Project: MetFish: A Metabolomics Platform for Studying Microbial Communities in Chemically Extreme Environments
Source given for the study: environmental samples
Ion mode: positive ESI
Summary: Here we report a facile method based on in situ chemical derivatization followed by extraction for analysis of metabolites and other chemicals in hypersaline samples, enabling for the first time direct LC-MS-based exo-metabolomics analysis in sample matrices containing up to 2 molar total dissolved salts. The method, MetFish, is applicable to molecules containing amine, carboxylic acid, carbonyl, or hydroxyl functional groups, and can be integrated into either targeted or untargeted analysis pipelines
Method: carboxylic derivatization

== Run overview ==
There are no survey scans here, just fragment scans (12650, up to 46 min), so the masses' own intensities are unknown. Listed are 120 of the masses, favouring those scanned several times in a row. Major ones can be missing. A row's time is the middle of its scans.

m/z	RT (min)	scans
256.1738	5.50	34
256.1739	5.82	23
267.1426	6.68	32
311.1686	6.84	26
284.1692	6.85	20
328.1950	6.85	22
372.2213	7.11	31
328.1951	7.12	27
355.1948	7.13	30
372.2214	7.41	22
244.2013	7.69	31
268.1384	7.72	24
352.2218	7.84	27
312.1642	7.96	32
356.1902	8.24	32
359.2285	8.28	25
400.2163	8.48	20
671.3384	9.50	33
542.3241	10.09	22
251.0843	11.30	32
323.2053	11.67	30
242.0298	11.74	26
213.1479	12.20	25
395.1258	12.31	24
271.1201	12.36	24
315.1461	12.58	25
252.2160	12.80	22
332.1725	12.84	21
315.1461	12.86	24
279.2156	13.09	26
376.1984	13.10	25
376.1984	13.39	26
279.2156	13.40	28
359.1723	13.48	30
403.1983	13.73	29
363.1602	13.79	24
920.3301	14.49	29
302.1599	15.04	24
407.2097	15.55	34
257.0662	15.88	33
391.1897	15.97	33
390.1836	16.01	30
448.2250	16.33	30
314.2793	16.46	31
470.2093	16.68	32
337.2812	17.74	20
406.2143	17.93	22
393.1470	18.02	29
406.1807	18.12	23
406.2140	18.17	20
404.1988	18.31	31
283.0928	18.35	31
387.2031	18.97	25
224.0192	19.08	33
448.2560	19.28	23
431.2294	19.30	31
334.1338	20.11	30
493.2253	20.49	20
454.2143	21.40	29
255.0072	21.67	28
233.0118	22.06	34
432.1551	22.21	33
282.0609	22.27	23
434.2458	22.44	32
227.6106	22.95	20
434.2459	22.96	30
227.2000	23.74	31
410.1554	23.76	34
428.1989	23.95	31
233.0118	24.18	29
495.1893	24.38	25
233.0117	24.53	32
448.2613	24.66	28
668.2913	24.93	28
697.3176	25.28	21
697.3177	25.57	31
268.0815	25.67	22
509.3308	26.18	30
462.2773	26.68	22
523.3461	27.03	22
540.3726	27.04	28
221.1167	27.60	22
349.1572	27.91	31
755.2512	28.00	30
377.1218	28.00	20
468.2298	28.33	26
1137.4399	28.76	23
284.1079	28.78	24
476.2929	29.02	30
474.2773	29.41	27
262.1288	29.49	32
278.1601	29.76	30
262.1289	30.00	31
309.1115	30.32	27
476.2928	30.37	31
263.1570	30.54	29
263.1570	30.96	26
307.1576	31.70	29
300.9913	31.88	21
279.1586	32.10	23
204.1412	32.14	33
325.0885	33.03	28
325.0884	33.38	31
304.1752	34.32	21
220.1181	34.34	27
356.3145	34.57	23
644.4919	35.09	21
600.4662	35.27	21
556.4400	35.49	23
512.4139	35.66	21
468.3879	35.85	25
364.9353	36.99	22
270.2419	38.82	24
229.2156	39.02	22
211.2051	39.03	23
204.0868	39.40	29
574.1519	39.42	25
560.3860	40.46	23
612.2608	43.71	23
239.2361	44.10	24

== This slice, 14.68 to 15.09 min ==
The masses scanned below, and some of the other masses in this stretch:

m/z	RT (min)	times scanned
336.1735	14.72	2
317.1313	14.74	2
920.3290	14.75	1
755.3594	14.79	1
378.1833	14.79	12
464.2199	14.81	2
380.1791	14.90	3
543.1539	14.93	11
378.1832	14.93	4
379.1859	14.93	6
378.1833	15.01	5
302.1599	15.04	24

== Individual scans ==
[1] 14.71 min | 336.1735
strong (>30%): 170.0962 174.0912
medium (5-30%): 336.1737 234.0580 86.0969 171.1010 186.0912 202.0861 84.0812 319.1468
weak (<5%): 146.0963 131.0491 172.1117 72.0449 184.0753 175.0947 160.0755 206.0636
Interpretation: Putatively Dansylcadaverine (C17H25N3O2S, [M+H]+): CN(C)c1cccc2c(S(=O)(=O)NCCCCCN)cccc12. Class: Naphthalenes.
Peak assignments: 84.0812 C5H10N+; 86.0969 C5H12N+; 170.0962 C12H12N+; 172.1117 C12H14N+; 174.0912 C11H12NO+; 186.0912 C12H12NO+; 234.0580 C12H12NO2S+; 336.1737 C17H26N3O2S+ precursor

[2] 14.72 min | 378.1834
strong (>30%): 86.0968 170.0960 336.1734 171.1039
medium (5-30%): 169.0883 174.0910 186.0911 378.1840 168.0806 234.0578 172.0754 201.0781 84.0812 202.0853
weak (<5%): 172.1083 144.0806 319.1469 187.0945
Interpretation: Ion C19H28N3O3S+, likely [M+H]+ of C19H27N3O3S; structure open. (p = 0.99). Likely class: Naphthalenes.
Peak assignments: 84.0812 C5H10N+; 86.0968 C5H12N+; 144.0806 C10H10N+; 169.0883 C12H11N+•; 170.0960 C12H12N+; 171.1039 C12H13N+•; 172.0754 C11H10NO+; 174.0910 C11H12NO+; 186.0911 C12H12NO+; 234.0578 C12H12NO2S+; 378.1840 C19H28N3O3S+ precursor
Structure candidates for C19H27N3O3S [M+H]+, most likely first: CC(=O)NCCCCCNS(=O)(=O)c1cccc2c(N(C)C)cccc12 (in silico) 0.22; something else 0.78

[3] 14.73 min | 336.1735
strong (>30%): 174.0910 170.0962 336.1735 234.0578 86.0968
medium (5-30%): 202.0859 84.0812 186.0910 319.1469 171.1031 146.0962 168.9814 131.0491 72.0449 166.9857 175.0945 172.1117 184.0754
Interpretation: Best structure, with high confidence: Dansylcadaverine, CN(C)c1cccc2c(S(=O)(=O)NCCCCCN)cccc12 (C17H25N3O2S, [M+H]+). (p = 0.98).
Peak assignments: 72.0449 C3H6NO+; 84.0812 C5H10N+; 86.0968 C5H12N+; 131.0491 C9H7O+; 146.0962 C10H12N+; 170.0962 C12H12N+; 172.1117 C12H14N+; 174.0910 C11H12NO+; 184.0754 C12H10NO+; 186.0910 C12H12NO+; 202.0859 C12H12NO2+; 234.0578 C12H12NO2S+; 336.1735 C17H26N3O2S+ precursor
Structure candidates for C17H25N3O2S [M+H]+, most likely first: Dansylcadaverine, CN(C)c1cccc2c(S(=O)(=O)NCCCCCN)cccc12 0.98; something else 0.02

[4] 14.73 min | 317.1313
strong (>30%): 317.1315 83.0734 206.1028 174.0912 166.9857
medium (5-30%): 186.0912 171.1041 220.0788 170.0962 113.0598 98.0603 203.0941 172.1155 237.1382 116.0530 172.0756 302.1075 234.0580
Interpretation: Tentative composition C17H21N2O2S+. This ion alone may not settle the call. (p = 0.55).
Peak assignments: 98.0603 C5H8NO+; 113.0598 C6H9O2+; 116.0530 C5H10NS+; 170.0962 C12H12N+; 171.1041 C12H13N+•; 172.0756 C11H10NO+; 174.0912 C11H12NO+; 186.0912 C12H12NO+; 203.0941 C12H13NO2+•; 220.0788 C12H14NOS+; 234.0580 C12H12NO2S+; 237.1382 C16H17N2+; 317.1315 C17H21N2O2S+ precursor

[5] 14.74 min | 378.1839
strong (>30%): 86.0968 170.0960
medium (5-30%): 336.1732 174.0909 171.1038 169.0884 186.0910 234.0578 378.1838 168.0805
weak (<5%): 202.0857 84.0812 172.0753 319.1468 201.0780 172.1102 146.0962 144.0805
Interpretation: Ion C19H28N3O3S+, likely [M+H]+ of C19H27N3O3S; structure open. (p = 0.97). Likely class: Naphthalenes.
Peak assignments: 84.0812 C5H10N+; 86.0968 C5H12N+; 169.0884 C12H11N+•; 170.0960 C12H12N+; 171.1038 C12H13N+•; 174.0909 C11H12NO+; 186.0910 C12H12NO+; 378.1838 C19H28N3O3S+ precursor
Structure candidates for C19H27N3O3S [M+H]+, most likely first: CC(=O)NCCCCCNS(=O)(=O)c1cccc2c(N(C)C)cccc12 (in silico) 0.21; something else 0.79

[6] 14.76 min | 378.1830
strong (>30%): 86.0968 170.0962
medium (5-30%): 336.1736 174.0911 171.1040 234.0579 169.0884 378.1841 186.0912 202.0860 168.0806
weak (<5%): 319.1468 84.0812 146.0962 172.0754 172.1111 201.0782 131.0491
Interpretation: Ion C19H28N3O3S+, likely [M+H]+ of C19H27N3O3S; structure open. (p = 0.97). Likely class: Naphthalenes.
Peak assignments: 84.0812 C5H10N+; 86.0968 C5H12N+; 169.0884 C12H11N+•; 170.0962 C12H12N+; 171.1040 C12H13N+•; 174.0911 C11H12NO+; 186.0912 C12H12NO+; 202.0860 C12H12NO2+; 234.0579 C12H12NO2S+; 336.1736 C17H26N3O2S+; 378.1841 C19H28N3O3S+ precursor
Structure candidates for C19H27N3O3S [M+H]+, most likely first: CC(=O)NCCCCCNS(=O)(=O)c1cccc2c(N(C)C)cccc12 (in silico) 0.21; something else 0.79

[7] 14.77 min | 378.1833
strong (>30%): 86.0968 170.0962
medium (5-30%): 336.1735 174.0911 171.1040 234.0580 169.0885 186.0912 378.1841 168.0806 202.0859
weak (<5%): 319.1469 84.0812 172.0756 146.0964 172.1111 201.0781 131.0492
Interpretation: Ion C19H28N3O3S+, likely [M+H]+ of C19H27N3O3S; structure open. (p = 0.98).
Peak assignments: 86.0968 C5H12N+; 169.0885 C12H11N+•; 170.0962 C12H12N+; 171.1040 C12H13N+•; 174.0911 C11H12NO+; 186.0912 C12H12NO+; 202.0859 C12H12NO2+; 234.0580 C12H12NO2S+; 378.1841 C19H28N3O3S+ precursor
Structure candidates for C19H27N3O3S [M+H]+, most likely first: CC(=O)NCCCCCNS(=O)(=O)c1cccc2c(N(C)C)cccc12 (in silico) 0.21; something else 0.79

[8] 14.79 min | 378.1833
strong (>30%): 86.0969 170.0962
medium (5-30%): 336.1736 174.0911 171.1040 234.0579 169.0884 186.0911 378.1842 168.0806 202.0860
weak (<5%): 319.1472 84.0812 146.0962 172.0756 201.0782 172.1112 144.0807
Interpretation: Ion C19H28N3O3S+, likely [M+H]+ of C19H27N3O3S; structure open. (p = 0.98). Likely class: Naphthalenes.
Peak assignments: 86.0969 C5H12N+; 169.0884 C12H11N+•; 170.0962 C12H12N+; 171.1040 C12H13N+•; 174.0911 C11H12NO+; 186.0911 C12H12NO+; 202.0860 C12H12NO2+; 234.0579 C12H12NO2S+; 378.1842 C19H28N3O3S+ precursor
Structure candidates for C19H27N3O3S [M+H]+, most likely first: CC(=O)NCCCCCNS(=O)(=O)c1cccc2c(N(C)C)cccc12 (in silico) 0.21; something else 0.79

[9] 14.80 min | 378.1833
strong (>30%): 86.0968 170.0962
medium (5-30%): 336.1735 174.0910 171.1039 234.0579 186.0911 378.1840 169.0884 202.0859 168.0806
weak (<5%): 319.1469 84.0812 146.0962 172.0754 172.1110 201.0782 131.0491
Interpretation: Ion C19H28N3O3S+, likely [M+H]+ of C19H27N3O3S; structure open. (p = 0.97).
Peak assignments: 84.0812 C5H10N+; 86.0968 C5H12N+; 169.0884 C12H11N+•; 170.0962 C12H12N+; 171.1039 C12H13N+•; 174.0910 C11H12NO+; 186.0911 C12H12NO+; 202.0859 C12H12NO2+; 234.0579 C12H12NO2S+; 378.1840 C19H28N3O3S+ precursor
Structure candidates for C19H27N3O3S [M+H]+, most likely first: CC(=O)NCCCCCNS(=O)(=O)c1cccc2c(N(C)C)cccc12 (in silico) 0.21; something else 0.79

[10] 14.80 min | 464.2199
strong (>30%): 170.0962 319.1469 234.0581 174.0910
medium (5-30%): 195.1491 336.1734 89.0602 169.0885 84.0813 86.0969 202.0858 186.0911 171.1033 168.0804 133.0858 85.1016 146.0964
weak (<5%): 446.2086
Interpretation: Ion C23H34N3O5S+, likely [M+H]+ of C23H33N3O5S; structure open. (p = 0.98). Likely class: Naphthalenes.
Peak assignments: 84.0813 C5H10N+; 85.1016 C6H13+; 86.0969 C5H12N+; 146.0964 C10H12N+; 169.0885 C12H11N+•; 170.0962 C12H12N+; 174.0910 C11H12NO+; 186.0911 C12H12NO+; 195.1491 C11H19N2O+; 202.0858 C12H12NO2+; 234.0581 C12H12NO2S+; 336.1734 C22H24O3+•
Structure candidates for C23H33N3O5S [M+H]+, most likely first: CN(C)c1cccc2c(S(=O)(=O)NCCCCCNC(=O)CCCCC(=O)O)cccc12 (in silico) 0.15; something else 0.85

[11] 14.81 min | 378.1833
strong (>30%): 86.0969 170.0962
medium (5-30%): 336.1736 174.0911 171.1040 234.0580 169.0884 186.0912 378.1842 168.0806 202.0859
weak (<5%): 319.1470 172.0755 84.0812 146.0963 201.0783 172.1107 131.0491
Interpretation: Ion C19H28N3O3S+, likely [M+H]+ of C19H27N3O3S; structure open. (p = 0.97). Likely class: Naphthalenes.
Peak assignments: 86.0969 C5H12N+; 169.0884 C12H11N+•; 170.0962 C12H12N+; 171.1040 C12H13N+•; 174.0911 C11H12NO+; 186.0912 C12H12NO+; 202.0859 C12H12NO2+; 234.0580 C12H12NO2S+; 336.1736 C17H26N3O2S+; 378.1842 C19H28N3O3S+ precursor
Structure candidates for C19H27N3O3S [M+H]+, most likely first: CC(=O)NCCCCCNS(=O)(=O)c1cccc2c(N(C)C)cccc12 (in silico) 0.21; something else 0.79

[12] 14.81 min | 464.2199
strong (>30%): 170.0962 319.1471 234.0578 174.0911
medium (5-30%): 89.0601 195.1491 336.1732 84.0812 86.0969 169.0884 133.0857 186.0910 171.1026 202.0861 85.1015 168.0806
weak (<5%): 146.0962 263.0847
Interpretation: Ion C23H34N3O5S+, likely [M+H]+ of C23H33N3O5S; structure open. (p = 0.98). Likely class: Naphthalenes.
Peak assignments: 84.0812 C5H10N+; 85.1015 C6H13+; 86.0969 C5H12N+; 146.0962 C10H12N+; 169.0884 C12H11N+•; 170.0962 C12H12N+; 171.1026 C9H15O3+; 174.0911 C11H12NO+; 186.0910 C12H12NO+; 195.1491 C11H19N2O+; 202.0861 C12H12NO2+; 263.0847 C13H15N2O2S+; 319.1471 C17H23N2O2S+
Structure candidates for C23H33N3O5S [M+H]+, most likely first: CN(C)c1cccc2c(S(=O)(=O)NCCCCCNC(=O)CCCCC(=O)O)cccc12 (in silico) 0.15; something else 0.85

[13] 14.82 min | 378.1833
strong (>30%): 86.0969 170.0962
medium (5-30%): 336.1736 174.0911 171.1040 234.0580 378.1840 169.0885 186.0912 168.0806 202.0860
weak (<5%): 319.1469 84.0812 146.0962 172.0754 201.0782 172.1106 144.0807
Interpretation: Ion C19H28N3O3S+, likely [M+H]+ of C19H27N3O3S; structure open. (p = 0.98). Likely class: Naphthalenes.
Peak assignments: 86.0969 C5H12N+; 170.0962 C12H12N+; 171.1040 C12H13N+•; 174.0911 C11H12NO+; 186.0912 C12H12NO+; 202.0860 C12H12NO2+; 234.0580 C12H12NO2S+; 336.1736 C17H26N3O2S+; 378.1840 C19H28N3O3S+ precursor
Structure candidates for C19H27N3O3S [M+H]+, most likely first: CC(=O)NCCCCCNS(=O)(=O)c1cccc2c(N(C)C)cccc12 (in silico) 0.21; something else 0.79

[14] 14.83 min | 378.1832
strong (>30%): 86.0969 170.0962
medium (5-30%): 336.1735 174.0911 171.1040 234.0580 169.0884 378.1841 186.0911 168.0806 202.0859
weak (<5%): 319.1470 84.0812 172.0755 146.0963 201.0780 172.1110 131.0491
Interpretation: Ion C19H28N3O3S+, likely [M+H]+ of C19H27N3O3S; structure open. (p = 0.98).
Peak assignments: 86.0969 C5H12N+; 169.0884 C12H11N+•; 170.0962 C12H12N+; 171.1040 C12H13N+•; 174.0911 C11H12NO+; 186.0911 C12H12NO+; 202.0859 C12H12NO2+; 234.0580 C12H12NO2S+; 378.1841 C19H28N3O3S+ precursor
Structure candidates for C19H27N3O3S [M+H]+, most likely first: CC(=O)NCCCCCNS(=O)(=O)c1cccc2c(N(C)C)cccc12 (in silico) 0.21; something else 0.79

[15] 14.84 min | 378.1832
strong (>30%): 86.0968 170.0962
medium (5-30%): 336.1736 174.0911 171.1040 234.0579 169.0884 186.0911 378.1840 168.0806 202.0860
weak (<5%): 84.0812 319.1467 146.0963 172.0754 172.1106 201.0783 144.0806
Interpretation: Ion C19H28N3O3S+, likely [M+H]+ of C19H27N3O3S; structure open. (p = 0.97). Likely class: Naphthalenes.
Peak assignments: 84.0812 C5H10N+; 86.0968 C5H12N+; 169.0884 C12H11N+•; 170.0962 C12H12N+; 171.1040 C12H13N+•; 174.0911 C11H12NO+; 186.0911 C12H12NO+; 202.0860 C12H12NO2+; 234.0579 C12H12NO2S+; 336.1736 C17H26N3O2S+; 378.1840 C19H28N3O3S+ precursor
Structure candidates for C19H27N3O3S [M+H]+, most likely first: CC(=O)NCCCCCNS(=O)(=O)c1cccc2c(N(C)C)cccc12 (in silico) 0.21; something else 0.79

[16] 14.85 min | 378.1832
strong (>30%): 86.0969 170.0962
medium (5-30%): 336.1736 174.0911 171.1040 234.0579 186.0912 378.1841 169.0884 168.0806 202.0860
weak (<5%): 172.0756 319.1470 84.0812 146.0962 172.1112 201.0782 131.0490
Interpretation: Ion C19H28N3O3S+, likely [M+H]+ of C19H27N3O3S; structure open. (p = 0.98).
Peak assignments: 86.0969 C5H12N+; 169.0884 C12H11N+•; 170.0962 C12H12N+; 171.1040 C12H13N+•; 174.0911 C11H12NO+; 186.0912 C12H12NO+; 202.0860 C12H12NO2+; 234.0579 C12H12NO2S+; 336.1736 C17H26N3O2S+; 378.1841 C19H28N3O3S+ precursor
Structure candidates for C19H27N3O3S [M+H]+, most likely first: CC(=O)NCCCCCNS(=O)(=O)c1cccc2c(N(C)C)cccc12 (in silico) 0.21; something else 0.79

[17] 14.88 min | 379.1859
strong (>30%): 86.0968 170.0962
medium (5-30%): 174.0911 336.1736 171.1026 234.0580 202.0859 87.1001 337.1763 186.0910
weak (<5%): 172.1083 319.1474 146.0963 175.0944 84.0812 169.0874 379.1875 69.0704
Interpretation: Tentative composition C19H28N3O3S+. The selected precursor is its M+1 isotope peak. (p = 0.70)

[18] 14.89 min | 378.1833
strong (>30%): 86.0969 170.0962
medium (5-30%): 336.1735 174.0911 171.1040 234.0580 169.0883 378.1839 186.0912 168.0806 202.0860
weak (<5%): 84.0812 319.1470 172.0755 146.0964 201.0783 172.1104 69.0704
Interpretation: Ion C19H28N3O3S+, likely [M+H]+ of C19H27N3O3S; structure open. (p = 0.97). Likely class: Naphthalenes.
Peak assignments: 84.0812 C5H10N+; 86.0969 C5H12N+; 169.0883 C12H11N+•; 170.0962 C12H12N+; 171.1040 C12H13N+•; 174.0911 C11H12NO+; 186.0912 C12H12NO+; 202.0860 C12H12NO2+; 234.0580 C12H12NO2S+; 378.1839 C19H28N3O3S+ precursor
Structure candidates for C19H27N3O3S [M+H]+, most likely first: CC(=O)NCCCCCNS(=O)(=O)c1cccc2c(N(C)C)cccc12 (in silico) 0.21; something else 0.79

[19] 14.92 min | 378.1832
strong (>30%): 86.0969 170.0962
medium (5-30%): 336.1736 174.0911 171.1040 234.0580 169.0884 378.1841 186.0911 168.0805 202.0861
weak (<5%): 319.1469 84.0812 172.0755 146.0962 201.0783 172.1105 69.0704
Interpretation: Ion C19H28N3O3S+, likely [M+H]+ of C19H27N3O3S; structure open. (p = 0.97). Likely class: Naphthalenes.
Peak assignments: 86.0969 C5H12N+; 169.0884 C12H11N+•; 170.0962 C12H12N+; 171.1040 C12H13N+•; 174.0911 C11H12NO+; 186.0911 C12H12NO+; 202.0861 C12H12NO2+; 234.0580 C12H12NO2S+; 336.1736 C17H26N3O2S+; 378.1841 C19H28N3O3S+ precursor
Structure candidates for C19H27N3O3S [M+H]+, most likely first: CC(=O)NCCCCCNS(=O)(=O)c1cccc2c(N(C)C)cccc12 (in silico) 0.21; something else 0.79

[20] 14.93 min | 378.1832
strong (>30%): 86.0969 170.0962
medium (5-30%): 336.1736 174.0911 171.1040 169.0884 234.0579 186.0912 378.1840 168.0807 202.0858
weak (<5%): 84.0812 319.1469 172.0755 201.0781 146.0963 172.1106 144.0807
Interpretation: Ion C19H28N3O3S+, likely [M+H]+ of C19H27N3O3S; structure open. (p = 0.97). Likely class: Naphthalenes.
Peak assignments: 84.0812 C5H10N+; 86.0969 C5H12N+; 169.0884 C12H11N+•; 170.0962 C12H12N+; 171.1040 C12H13N+•; 172.0755 C11H10NO+; 174.0911 C11H12NO+; 186.0912 C12H12NO+; 202.0858 C12H12NO2+; 234.0579 C12H12NO2S+; 336.1736 C17H26N3O2S+; 378.1840 C19H28N3O3S+ precursor
Structure candidates for C19H27N3O3S [M+H]+, most likely first: CC(=O)NCCCCCNS(=O)(=O)c1cccc2c(N(C)C)cccc12 (in silico) 0.21; something else 0.79

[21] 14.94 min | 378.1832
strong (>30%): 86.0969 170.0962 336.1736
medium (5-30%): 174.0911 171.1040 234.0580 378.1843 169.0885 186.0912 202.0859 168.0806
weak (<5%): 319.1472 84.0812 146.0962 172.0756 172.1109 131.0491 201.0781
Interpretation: Ion C19H28N3O3S+, likely [M+H]+ of C19H27N3O3S; structure open. (p = 0.98). Likely class: Naphthalenes.
Peak assignments: 86.0969 C5H12N+; 170.0962 C12H12N+; 171.1040 C12H13N+•; 174.0911 C11H12NO+; 186.0912 C12H12NO+; 202.0859 C12H12NO2+; 234.0580 C12H12NO2S+; 319.1472 C17H23N2O2S+; 336.1736 C17H26N3O2S+; 378.1843 C19H28N3O3S+ precursor
Structure candidates for C19H27N3O3S [M+H]+, most likely first: CC(=O)NCCCCCNS(=O)(=O)c1cccc2c(N(C)C)cccc12 (in silico) 0.21; something else 0.79

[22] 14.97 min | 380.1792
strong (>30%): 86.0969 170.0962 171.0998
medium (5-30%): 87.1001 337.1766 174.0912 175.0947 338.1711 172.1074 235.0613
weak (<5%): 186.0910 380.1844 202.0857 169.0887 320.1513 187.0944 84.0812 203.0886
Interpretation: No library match. No formula scored well. Low-mass fragments fit 170.0962 C12H12N+, 86.0969 C5H12N+.

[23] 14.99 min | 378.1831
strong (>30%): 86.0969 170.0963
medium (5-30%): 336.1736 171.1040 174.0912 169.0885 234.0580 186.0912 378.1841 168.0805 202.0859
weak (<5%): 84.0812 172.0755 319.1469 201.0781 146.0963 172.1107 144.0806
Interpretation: Ion C19H28N3O3S+, likely [M+H]+ of C19H27N3O3S; structure open. (p = 0.99). Likely class: Naphthalenes.
Peak assignments: 84.0812 C5H10N+; 86.0969 C5H12N+; 169.0885 C12H11N+•; 170.0963 C12H12N+; 171.1040 C12H13N+•; 172.0755 C11H10NO+; 174.0912 C11H12NO+; 186.0912 C12H12NO+; 202.0859 C12H12NO2+; 234.0580 C12H12NO2S+; 336.1736 C17H26N3O2S+; 378.1841 C19H28N3O3S+ precursor
Structure candidates for C19H27N3O3S [M+H]+, most likely first: CC(=O)NCCCCCNS(=O)(=O)c1cccc2c(N(C)C)cccc12 (in silico) 0.22; something else 0.78

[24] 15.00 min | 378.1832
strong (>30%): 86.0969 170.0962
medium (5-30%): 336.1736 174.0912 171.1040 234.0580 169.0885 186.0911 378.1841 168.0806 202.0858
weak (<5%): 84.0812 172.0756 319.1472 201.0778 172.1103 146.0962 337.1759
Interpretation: Ion C19H28N3O3S+, likely [M+H]+ of C19H27N3O3S; structure open. (p = 0.97).
Peak assignments: 84.0812 C5H10N+; 86.0969 C5H12N+; 169.0885 C12H11N+•; 170.0962 C12H12N+; 171.1040 C12H13N+•; 172.0756 C11H10NO+; 174.0912 C11H12NO+; 186.0911 C12H12NO+; 202.0858 C12H12NO2+; 234.0580 C12H12NO2S+; 319.1472 C17H23N2O2S+; 336.1736 C17H26N3O2S+; 378.1841 C19H28N3O3S+ precursor
Structure candidates for C19H27N3O3S [M+H]+, most likely first: CC(=O)NCCCCCNS(=O)(=O)c1cccc2c(N(C)C)cccc12 (in silico) 0.21; something else 0.79

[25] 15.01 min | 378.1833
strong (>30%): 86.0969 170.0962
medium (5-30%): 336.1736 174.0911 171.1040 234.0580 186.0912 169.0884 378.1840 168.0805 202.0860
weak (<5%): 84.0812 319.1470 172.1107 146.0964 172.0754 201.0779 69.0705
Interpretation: Ion C19H28N3O3S+, likely [M+H]+ of C19H27N3O3S; structure open. (p = 0.98).
Peak assignments: 86.0969 C5H12N+; 169.0884 C12H11N+•; 170.0962 C12H12N+; 171.1040 C12H13N+•; 174.0911 C11H12NO+; 186.0912 C12H12NO+; 202.0860 C12H12NO2+; 234.0580 C12H12NO2S+; 336.1736 C17H26N3O2S+; 378.1840 C19H28N3O3S+ precursor
Structure candidates for C19H27N3O3S [M+H]+, most likely first: CC(=O)NCCCCCNS(=O)(=O)c1cccc2c(N(C)C)cccc12 (in silico) 0.21; something else 0.79

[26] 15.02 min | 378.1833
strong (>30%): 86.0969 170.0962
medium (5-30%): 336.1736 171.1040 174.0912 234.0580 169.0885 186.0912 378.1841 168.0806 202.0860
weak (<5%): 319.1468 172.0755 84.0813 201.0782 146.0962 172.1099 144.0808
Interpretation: Ion C19H28N3O3S+, likely [M+H]+ of C19H27N3O3S; structure open. (p = 0.99). Likely class: Naphthalenes.
Peak assignments: 86.0969 C5H12N+; 169.0885 C12H11N+•; 170.0962 C12H12N+; 171.1040 C12H13N+•; 174.0912 C11H12NO+; 186.0912 C12H12NO+; 202.0860 C12H12NO2+; 234.0580 C12H12NO2S+; 336.1736 C17H26N3O2S+; 378.1841 C19H28N3O3S+ precursor
Structure candidates for C19H27N3O3S [M+H]+, most likely first: CC(=O)NCCCCCNS(=O)(=O)c1cccc2c(N(C)C)cccc12 (in silico) 0.22; something else 0.78

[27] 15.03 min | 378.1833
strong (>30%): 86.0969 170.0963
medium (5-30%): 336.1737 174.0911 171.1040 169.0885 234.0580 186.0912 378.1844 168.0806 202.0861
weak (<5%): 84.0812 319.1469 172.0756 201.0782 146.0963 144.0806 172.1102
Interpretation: Ion C19H28N3O3S+, likely [M+H]+ of C19H27N3O3S; structure open. (p = 0.97). Likely class: Naphthalenes.
Peak assignments: 84.0812 C5H10N+; 86.0969 C5H12N+; 169.0885 C12H11N+•; 170.0963 C12H12N+; 171.1040 C12H13N+•; 172.0756 C11H10NO+; 174.0911 C11H12NO+; 186.0912 C12H12NO+; 202.0861 C12H12NO2+; 234.0580 C12H12NO2S+; 336.1737 C17H26N3O2S+; 378.1844 C19H28N3O3S+ precursor
Structure candidates for C19H27N3O3S [M+H]+, most likely first: CC(=O)NCCCCCNS(=O)(=O)c1cccc2c(N(C)C)cccc12 (in silico) 0.21; something else 0.79

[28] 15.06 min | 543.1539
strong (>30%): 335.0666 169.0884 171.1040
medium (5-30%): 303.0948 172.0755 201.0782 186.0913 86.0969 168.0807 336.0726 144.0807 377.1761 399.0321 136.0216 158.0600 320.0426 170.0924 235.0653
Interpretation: Best formula C23H23FN8O5S as [M+H]+; not identified further.
Peak assignments: 86.0969 C5H12N+; 136.0216 C7H6NS+; 144.0807 C10H10N+; 158.0600 C10H8NO+; 171.1040 C7H12FN4+; 186.0913 C12H12NO+; 235.0653 C10H11N4OS+; 399.0321 C16H8FN6O4S+

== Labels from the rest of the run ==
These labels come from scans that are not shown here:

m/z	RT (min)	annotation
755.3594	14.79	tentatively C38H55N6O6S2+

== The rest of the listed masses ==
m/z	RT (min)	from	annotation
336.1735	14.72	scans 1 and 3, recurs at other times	putatively Dansylcadaverine, C17H25N3O2S [M+H]+ (perhaps background, or a peak's tail)
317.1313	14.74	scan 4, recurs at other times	tentatively C17H21N2O2S+ (perhaps background, or a peak's tail)
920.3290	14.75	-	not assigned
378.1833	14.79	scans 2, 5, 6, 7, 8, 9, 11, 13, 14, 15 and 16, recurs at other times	probably C19H27N3O3S [M+H]+ (perhaps background, or a peak's tail)
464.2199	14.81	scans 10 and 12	probably C23H33N3O5S [M+H]+
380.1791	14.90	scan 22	not assigned
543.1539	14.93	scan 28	probably C23H23FN8O5S [M+H]+
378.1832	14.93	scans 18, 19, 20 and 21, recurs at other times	probably C19H27N3O3S [M+H]+ (perhaps background, or a peak's tail)
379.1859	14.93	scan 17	perhaps an isotope peak of C19H28N3O3S+
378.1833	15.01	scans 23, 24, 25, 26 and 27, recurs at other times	probably C19H27N3O3S [M+H]+ (perhaps background, or a peak's tail)
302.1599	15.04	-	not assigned